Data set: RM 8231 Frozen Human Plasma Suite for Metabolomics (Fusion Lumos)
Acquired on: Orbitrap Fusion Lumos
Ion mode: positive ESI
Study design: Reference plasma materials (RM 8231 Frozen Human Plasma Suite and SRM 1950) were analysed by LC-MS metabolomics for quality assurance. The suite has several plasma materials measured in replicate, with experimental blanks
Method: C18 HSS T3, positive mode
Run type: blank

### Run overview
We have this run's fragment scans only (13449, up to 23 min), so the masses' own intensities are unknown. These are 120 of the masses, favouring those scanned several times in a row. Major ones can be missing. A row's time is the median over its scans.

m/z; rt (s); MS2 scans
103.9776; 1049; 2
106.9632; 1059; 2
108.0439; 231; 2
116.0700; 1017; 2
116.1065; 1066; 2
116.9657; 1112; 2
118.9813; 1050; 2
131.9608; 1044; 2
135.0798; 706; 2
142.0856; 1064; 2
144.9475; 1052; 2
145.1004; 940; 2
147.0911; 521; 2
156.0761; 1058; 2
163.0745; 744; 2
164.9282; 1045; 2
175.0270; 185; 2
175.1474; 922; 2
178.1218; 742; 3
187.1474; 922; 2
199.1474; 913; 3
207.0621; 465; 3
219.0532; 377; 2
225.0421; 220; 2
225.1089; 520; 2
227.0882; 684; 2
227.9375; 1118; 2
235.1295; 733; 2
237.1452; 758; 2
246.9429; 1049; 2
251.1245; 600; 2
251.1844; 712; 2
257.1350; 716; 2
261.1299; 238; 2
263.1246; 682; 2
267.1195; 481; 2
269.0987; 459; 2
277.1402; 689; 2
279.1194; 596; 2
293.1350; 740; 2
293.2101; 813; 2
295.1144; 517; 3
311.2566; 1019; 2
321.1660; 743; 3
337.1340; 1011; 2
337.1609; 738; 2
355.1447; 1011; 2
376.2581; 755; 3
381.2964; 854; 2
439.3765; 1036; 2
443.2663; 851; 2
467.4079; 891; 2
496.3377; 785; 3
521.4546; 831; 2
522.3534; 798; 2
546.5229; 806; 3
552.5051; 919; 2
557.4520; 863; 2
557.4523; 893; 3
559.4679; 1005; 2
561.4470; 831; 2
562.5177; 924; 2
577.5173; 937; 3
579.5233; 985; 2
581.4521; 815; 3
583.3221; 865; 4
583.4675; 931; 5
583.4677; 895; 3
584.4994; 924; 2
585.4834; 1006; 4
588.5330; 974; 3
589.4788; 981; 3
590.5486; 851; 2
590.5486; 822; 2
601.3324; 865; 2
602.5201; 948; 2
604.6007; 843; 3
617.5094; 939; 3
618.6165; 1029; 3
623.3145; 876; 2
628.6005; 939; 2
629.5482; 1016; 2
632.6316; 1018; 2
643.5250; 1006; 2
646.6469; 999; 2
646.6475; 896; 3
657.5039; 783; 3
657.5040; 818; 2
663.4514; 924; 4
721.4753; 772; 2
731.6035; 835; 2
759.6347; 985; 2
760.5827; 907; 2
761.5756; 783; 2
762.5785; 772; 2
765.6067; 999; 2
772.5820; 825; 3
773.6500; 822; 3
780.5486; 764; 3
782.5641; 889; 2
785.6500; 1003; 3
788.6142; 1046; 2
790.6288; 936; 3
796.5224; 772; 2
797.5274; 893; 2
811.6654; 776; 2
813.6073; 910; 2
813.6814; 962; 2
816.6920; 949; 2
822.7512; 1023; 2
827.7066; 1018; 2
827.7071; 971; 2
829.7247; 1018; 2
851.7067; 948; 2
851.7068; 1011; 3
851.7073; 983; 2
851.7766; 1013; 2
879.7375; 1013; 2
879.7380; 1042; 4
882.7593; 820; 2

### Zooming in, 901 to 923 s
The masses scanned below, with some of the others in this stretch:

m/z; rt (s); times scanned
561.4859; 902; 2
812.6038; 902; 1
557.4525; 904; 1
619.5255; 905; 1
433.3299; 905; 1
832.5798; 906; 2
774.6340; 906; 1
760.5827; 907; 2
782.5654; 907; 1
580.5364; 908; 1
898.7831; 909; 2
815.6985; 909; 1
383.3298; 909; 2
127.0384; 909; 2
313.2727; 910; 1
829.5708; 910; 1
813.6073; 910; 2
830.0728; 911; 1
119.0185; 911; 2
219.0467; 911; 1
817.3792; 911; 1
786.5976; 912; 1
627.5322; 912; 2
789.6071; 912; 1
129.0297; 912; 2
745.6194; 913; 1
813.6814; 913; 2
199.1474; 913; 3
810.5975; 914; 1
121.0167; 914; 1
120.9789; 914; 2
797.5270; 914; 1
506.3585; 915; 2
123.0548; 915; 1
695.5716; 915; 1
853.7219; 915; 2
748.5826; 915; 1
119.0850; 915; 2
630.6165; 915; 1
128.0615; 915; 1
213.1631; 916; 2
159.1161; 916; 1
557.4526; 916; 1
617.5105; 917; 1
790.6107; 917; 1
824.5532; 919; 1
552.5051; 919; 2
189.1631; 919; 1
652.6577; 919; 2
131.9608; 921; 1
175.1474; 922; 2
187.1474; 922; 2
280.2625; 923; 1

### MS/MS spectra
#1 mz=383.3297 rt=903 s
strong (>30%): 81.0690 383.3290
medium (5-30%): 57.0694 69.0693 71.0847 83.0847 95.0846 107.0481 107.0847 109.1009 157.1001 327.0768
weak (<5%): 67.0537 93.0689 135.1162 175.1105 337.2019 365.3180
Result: Neutral losses: H2O to 365.3180. Assigned ions: 157.1001 C12H13+, 107.0481 C7H7O+, 95.0846 C7H11+, 81.0690 C6H9+, 71.0847 C5H11+, 57.0694 C4H9+. [M+H]+ of C27H42O; a weak lead is 3,5-cholestadien-7-one, CC(C)CCCC(C)C1CCC2C3C(=O)C=C4C=CCCC4(C)C3CCC12C or something close to it. Estimated probability 0.51. Class: Steroids and steroid derivatives.
Structure candidates for C27H42O [M+H]+, most likely first:
- 3,5-cholestadien-7-one, CC(C)CCCC(C)C1CCC2C3C(=O)C=C4C=CCCC4(C)C3CCC12C 41%
- CC(C)CCCC(C)C1CCC2C3=CC=C4CC(=O)CCC4(C)C3CCC21C 20%
- CC(C)CCCC(C)C1CCC2C3=CC(=O)C4CC=CCC4(C)C3CCC21C 6%
- none of these 33%

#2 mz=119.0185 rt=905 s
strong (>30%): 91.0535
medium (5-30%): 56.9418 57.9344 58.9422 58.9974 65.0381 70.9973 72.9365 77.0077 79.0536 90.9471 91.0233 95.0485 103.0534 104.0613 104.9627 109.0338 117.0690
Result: Reads as inorganic or metal-containing ion. A better scan would help confirm this. Estimated probability 0.78.

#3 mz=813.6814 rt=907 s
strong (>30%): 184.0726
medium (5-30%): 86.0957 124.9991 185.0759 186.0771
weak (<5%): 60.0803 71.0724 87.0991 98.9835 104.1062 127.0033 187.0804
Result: Fragment formulas: 184.0726 C5H15NO4P+, 124.9991 C2H6O4P+, 86.0957 C5H12N+. sphingomyelin; SM 42:2;O2; C47H93N2O6P; [M+H]+.

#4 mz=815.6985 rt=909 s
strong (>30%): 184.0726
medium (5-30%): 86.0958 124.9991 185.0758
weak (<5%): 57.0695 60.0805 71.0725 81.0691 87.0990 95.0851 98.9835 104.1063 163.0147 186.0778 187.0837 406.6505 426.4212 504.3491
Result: Fragments are those of a sphingomyelin. Mass fits SM 42:1;O2, C47H95N2O6P, as [M+H]+.

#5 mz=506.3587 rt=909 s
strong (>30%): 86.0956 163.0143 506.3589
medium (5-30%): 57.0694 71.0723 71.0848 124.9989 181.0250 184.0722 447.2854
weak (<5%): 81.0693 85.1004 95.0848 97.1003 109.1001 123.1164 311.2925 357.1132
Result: Ion formula C26H53NO6P+; adduct and structure open. Estimated probability 1.00.

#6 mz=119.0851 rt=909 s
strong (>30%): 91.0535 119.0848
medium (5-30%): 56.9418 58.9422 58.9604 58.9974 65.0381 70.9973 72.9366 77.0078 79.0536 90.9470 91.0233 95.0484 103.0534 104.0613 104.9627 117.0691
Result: Neutral losses: C2H4 to 91.0535. Fragment formulas: 103.0534 C8H7+, 91.0535 C7H7+, 79.0536 C6H7+, 65.0381 C5H5+. Best ion formula, uncertain: C9H11+.

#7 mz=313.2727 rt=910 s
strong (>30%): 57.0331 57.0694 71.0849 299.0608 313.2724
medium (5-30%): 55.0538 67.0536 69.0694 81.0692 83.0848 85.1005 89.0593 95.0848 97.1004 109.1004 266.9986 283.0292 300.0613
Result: Tentatively the lipid MG 16:0 (C19H38O4, [M+H-H2O]+). Estimated probability 0.63.

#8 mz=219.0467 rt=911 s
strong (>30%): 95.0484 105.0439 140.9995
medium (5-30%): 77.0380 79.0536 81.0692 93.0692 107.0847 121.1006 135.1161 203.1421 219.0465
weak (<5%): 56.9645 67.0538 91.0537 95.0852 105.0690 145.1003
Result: C12H10O2S, seen as [M+H]+; assigned to Diphenylsulfone, O=S(=O)(c1ccccc1)c1ccccc1. Estimated probability 0.94. Class: Benzene and substituted derivatives.
Structure candidates for C12H10O2S [M+H]+, most likely first:
- Diphenylsulfone, O=S(=O)(c1ccccc1)c1ccccc1 94%
- none of these 6%

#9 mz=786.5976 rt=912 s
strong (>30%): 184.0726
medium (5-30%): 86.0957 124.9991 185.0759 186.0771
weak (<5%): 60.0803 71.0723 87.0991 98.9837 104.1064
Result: Lipid: PC 36:2 (C44H84NO8P, [M+H]+).

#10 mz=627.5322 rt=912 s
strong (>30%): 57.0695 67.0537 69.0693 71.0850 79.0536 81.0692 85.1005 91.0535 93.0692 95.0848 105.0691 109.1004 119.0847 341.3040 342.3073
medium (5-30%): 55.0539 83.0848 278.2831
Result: Best ion formula, uncertain: C41H71O4+. The call may need more than this one scan. Estimated probability 0.50.

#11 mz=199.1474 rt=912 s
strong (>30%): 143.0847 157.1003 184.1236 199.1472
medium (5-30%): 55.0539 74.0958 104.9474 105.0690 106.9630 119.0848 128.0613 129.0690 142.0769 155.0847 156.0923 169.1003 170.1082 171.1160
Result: Ion formula C15H19+; adduct and structure open. Estimated probability 1.00.

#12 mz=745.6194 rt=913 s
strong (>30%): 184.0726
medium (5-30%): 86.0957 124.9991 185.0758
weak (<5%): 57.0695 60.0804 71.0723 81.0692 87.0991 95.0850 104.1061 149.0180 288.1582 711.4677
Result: [M+H]+ of SM 37:1;O2, C42H85N2O6P (rule-based lipid annotation).

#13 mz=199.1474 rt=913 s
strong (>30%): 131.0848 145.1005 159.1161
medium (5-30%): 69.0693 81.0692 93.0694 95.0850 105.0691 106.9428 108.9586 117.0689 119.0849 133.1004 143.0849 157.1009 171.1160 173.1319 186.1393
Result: Ion formula C15H19+; adduct and structure open. Estimated probability 1.00.

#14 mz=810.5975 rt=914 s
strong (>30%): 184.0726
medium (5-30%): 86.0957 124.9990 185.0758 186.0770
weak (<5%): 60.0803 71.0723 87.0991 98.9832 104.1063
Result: Peaks explained: 184.0726 C5H15NO4P+, 86.0957 C5H12N+. Fragments are those of a phosphatidylcholine. Mass fits PC 38:4, C46H84NO8P, as [M+H]+.

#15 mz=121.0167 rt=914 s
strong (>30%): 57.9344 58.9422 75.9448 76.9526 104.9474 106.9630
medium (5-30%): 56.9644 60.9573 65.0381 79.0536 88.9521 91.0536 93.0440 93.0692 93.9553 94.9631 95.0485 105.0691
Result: Reads as inorganic or metal-containing ion. Estimated probability 0.80.

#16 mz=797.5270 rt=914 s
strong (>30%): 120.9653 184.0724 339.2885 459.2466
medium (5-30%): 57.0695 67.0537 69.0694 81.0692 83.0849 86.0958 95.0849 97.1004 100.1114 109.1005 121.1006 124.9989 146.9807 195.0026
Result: Low-mass fragments fit 97.1004 C7H13+, 95.0849 C7H11+, 86.0958 C5H12N+, 83.0849 C6H11+, 69.0694 C5H9+. No confident formula. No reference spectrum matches.

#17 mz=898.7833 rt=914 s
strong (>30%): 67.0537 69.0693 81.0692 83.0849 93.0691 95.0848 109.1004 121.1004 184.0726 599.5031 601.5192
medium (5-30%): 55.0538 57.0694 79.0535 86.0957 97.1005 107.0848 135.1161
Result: Low-mass fragments fit 109.1004 C8H13+, 95.0848 C7H11+, 81.0692 C6H9+, 69.0693 C5H9+, 67.0537 C5H7+. No confident formula. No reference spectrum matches.

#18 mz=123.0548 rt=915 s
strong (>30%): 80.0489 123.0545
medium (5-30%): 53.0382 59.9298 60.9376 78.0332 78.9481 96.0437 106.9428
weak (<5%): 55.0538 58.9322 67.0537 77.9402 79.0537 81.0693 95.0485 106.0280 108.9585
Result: Assigned product ions: 96.0437 C5H6NO+, 80.0489 C5H6N+, 53.0382 C4H5+. C6H6N2O, seen as [M+H]+; assigned to Nicotinamide, NC(=O)c1cccnc1. Estimated probability 0.97.
Structure candidates for C6H6N2O [M+H]+, most likely first:
- Nicotinamide, NC(=O)c1cccnc1 97%
- none of these 3%

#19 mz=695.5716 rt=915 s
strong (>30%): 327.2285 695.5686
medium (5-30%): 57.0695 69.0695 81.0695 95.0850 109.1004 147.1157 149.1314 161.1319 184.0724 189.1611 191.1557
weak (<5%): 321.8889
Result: Likely the lipid CE 20:4 (C47H76O2, [M+Na]+). Estimated probability 0.76.

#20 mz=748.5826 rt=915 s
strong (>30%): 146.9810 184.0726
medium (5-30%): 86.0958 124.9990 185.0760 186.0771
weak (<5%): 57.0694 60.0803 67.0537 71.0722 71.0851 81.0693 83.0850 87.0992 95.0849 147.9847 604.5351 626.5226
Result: Assigned product ions: 184.0726 C5H15NO4P+, 86.0958 C5H12N+. Likely the lipid PC 33:0 (C41H82NO8P, [M+H]+). Estimated probability 0.86.

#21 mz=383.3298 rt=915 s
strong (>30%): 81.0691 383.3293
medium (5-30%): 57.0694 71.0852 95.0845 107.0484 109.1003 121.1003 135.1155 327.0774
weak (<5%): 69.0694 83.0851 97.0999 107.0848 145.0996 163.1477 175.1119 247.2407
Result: Peaks explained: 109.1003 C8H13+, 95.0845 C7H11+, 81.0691 C6H9+, 57.0694 C4H9+. [M+H]+ of C27H42O; a weak lead is 3,5-cholestadien-7-one, CC(C)CCCC(C)C1CCC2C3C(=O)C=C4C=CCCC4(C)C3CCC12C or something close to it. Estimated probability 0.51. Class: Steroids and steroid derivatives.
Structure candidates for C27H42O [M+H]+, most likely first:
- 3,5-cholestadien-7-one, CC(C)CCCC(C)C1CCC2C3C(=O)C=C4C=CCCC4(C)C3CCC12C 41%
- CC(C)CCCC(C)C1CCC2C3=CC=C4CC(=O)CCC4(C)C3CCC21C 20%
- CC(C)CCCC(C)C1CCC2C3=CC(=O)C4CC=CCC4(C)C3CCC21C 6%
- none of these 33%

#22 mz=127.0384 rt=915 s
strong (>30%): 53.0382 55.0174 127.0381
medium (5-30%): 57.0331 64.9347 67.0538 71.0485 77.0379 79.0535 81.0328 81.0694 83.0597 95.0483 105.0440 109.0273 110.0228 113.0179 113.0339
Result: Neutral losses: H2O to 109.0273, CH2O2 to 81.0328, C2H2O3 to 53.0382. Fragment formulas: 55.0174 C3H3O+, 53.0382 C4H5+. Ion formula C6H7O3+; adduct and structure open. Possibly formed in the source.

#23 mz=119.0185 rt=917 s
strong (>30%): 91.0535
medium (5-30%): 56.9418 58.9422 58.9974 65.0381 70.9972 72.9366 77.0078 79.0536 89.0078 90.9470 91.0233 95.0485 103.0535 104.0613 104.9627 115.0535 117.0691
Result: Reads as inorganic or metal-containing ion. A better scan would help confirm this. Estimated probability 0.78.

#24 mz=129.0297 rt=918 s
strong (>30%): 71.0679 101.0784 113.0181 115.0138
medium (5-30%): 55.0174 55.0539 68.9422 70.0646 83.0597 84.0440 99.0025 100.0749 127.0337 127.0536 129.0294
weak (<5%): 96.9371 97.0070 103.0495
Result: Likely magnesium adduct ion: MgC6H5N2+. Estimated probability 0.91.

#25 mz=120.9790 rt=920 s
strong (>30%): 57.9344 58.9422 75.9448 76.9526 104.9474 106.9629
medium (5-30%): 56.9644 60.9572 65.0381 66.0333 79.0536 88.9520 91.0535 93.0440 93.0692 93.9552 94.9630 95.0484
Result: Reads as inorganic or metal-containing ion. Estimated probability 0.80.

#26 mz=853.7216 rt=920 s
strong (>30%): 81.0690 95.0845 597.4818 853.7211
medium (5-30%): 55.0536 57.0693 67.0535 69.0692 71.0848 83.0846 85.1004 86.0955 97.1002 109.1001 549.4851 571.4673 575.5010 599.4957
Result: Low-mass fragments fit 95.0845 C7H11+, 81.0690 C6H9+, 69.0692 C5H9+, 67.0535 C5H7+, 57.0693 C4H9+. No confident formula. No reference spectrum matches.

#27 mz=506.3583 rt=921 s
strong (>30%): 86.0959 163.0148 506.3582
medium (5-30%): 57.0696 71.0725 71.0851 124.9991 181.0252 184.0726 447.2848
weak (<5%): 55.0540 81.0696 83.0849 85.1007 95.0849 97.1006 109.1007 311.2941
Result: Peaks explained: 447.2848 C23H44O6P+, 184.0726 C5H15NO4P+, 163.0148 C5H8O4P+, 124.9991 C2H6O4P+, 86.0959 C5H12N+, 57.0696 C4H9+. Ion formula C26H53NO6P+; adduct and structure open. Estimated probability 1.00. Class: Glycerophospholipids.

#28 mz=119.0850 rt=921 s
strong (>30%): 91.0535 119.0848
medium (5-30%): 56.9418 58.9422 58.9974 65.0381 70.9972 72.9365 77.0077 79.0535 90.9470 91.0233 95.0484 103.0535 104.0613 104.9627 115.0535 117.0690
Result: Neutral losses: C2H4 to 91.0535. Best ion formula, uncertain: C9H11+. Estimated probability 0.78.

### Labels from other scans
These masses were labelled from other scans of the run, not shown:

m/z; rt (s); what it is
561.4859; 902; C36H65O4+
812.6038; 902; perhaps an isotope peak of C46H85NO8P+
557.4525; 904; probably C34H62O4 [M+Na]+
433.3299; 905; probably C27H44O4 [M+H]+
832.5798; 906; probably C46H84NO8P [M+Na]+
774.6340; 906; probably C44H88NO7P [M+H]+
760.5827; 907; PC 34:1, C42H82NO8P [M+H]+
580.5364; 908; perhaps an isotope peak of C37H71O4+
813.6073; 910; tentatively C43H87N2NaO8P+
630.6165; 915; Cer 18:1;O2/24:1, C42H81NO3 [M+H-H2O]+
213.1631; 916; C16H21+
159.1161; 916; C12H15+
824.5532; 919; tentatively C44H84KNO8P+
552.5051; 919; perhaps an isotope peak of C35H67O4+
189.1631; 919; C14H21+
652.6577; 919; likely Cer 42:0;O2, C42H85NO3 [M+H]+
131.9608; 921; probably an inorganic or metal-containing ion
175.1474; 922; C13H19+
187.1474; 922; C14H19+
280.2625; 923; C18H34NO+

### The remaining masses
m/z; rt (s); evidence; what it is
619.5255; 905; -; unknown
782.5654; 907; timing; probably [M+Na]+ of the molecule that gives 760.5827 (PC 34:1)
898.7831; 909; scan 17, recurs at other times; unknown (perhaps background, or a peak's tail)
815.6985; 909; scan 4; SM 42:1;O2, C47H95N2O6P [M+H]+
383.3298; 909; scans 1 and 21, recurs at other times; tentatively 3,5-cholestadien-7-one or an isomer, C27H42O [M+H]+ (perhaps background, or a peak's tail)
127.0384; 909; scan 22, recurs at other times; probably C6H7O3+ (perhaps background, or a peak's tail)
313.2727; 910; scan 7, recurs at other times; tentatively MG 16:0, C19H38O4 [M+H-H2O]+ (perhaps background, or a peak's tail)
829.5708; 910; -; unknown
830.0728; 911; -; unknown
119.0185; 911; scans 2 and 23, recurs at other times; probably an inorganic or metal-containing ion (perhaps background, or a peak's tail)
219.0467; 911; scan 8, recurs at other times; Diphenylsulfone, C12H10O2S [M+H]+, usually a lab contaminant (perhaps background, or a peak's tail)
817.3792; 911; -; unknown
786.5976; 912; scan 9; PC 36:2, C44H84NO8P [M+H]+
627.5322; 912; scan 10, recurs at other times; tentatively C41H71O4+ (perhaps background, or a peak's tail)
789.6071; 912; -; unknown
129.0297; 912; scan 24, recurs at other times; probably a magnesium adduct ion (perhaps background, or a peak's tail)
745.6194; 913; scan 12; SM 37:1;O2, C42H85N2O6P [M+H]+
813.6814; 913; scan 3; SM 42:2;O2, C47H93N2O6P [M+H]+
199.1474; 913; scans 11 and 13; C15H19+
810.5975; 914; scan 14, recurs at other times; PC 38:4, C46H84NO8P [M+H]+ (perhaps background, or a peak's tail)
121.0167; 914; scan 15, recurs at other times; probably an inorganic or metal-containing ion (perhaps background, or a peak's tail)
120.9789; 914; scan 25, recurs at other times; probably an inorganic or metal-containing ion (perhaps background, or a peak's tail)
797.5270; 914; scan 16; unknown
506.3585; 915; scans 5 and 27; C26H53NO6P+
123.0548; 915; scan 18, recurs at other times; Nicotinamide, C6H6N2O [M+H]+ (perhaps background, or a peak's tail)
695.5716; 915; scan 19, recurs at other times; likely CE 20:4, C47H76O2 [M+Na]+ (perhaps background, or a peak's tail)
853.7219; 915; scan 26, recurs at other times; unknown (perhaps background, or a peak's tail)
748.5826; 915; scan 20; likely PC 33:0, C41H82NO8P [M+H]+
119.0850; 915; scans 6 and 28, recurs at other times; tentatively C9H11+ (perhaps background, or a peak's tail)
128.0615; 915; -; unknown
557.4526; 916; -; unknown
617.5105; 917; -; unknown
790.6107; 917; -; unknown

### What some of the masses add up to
- At 907 s, 2 masses probably come from one molecule, PC 34:1 (C42H82NO8P): 760.5827 [M+H]+ and 782.5654 [M+Na]+.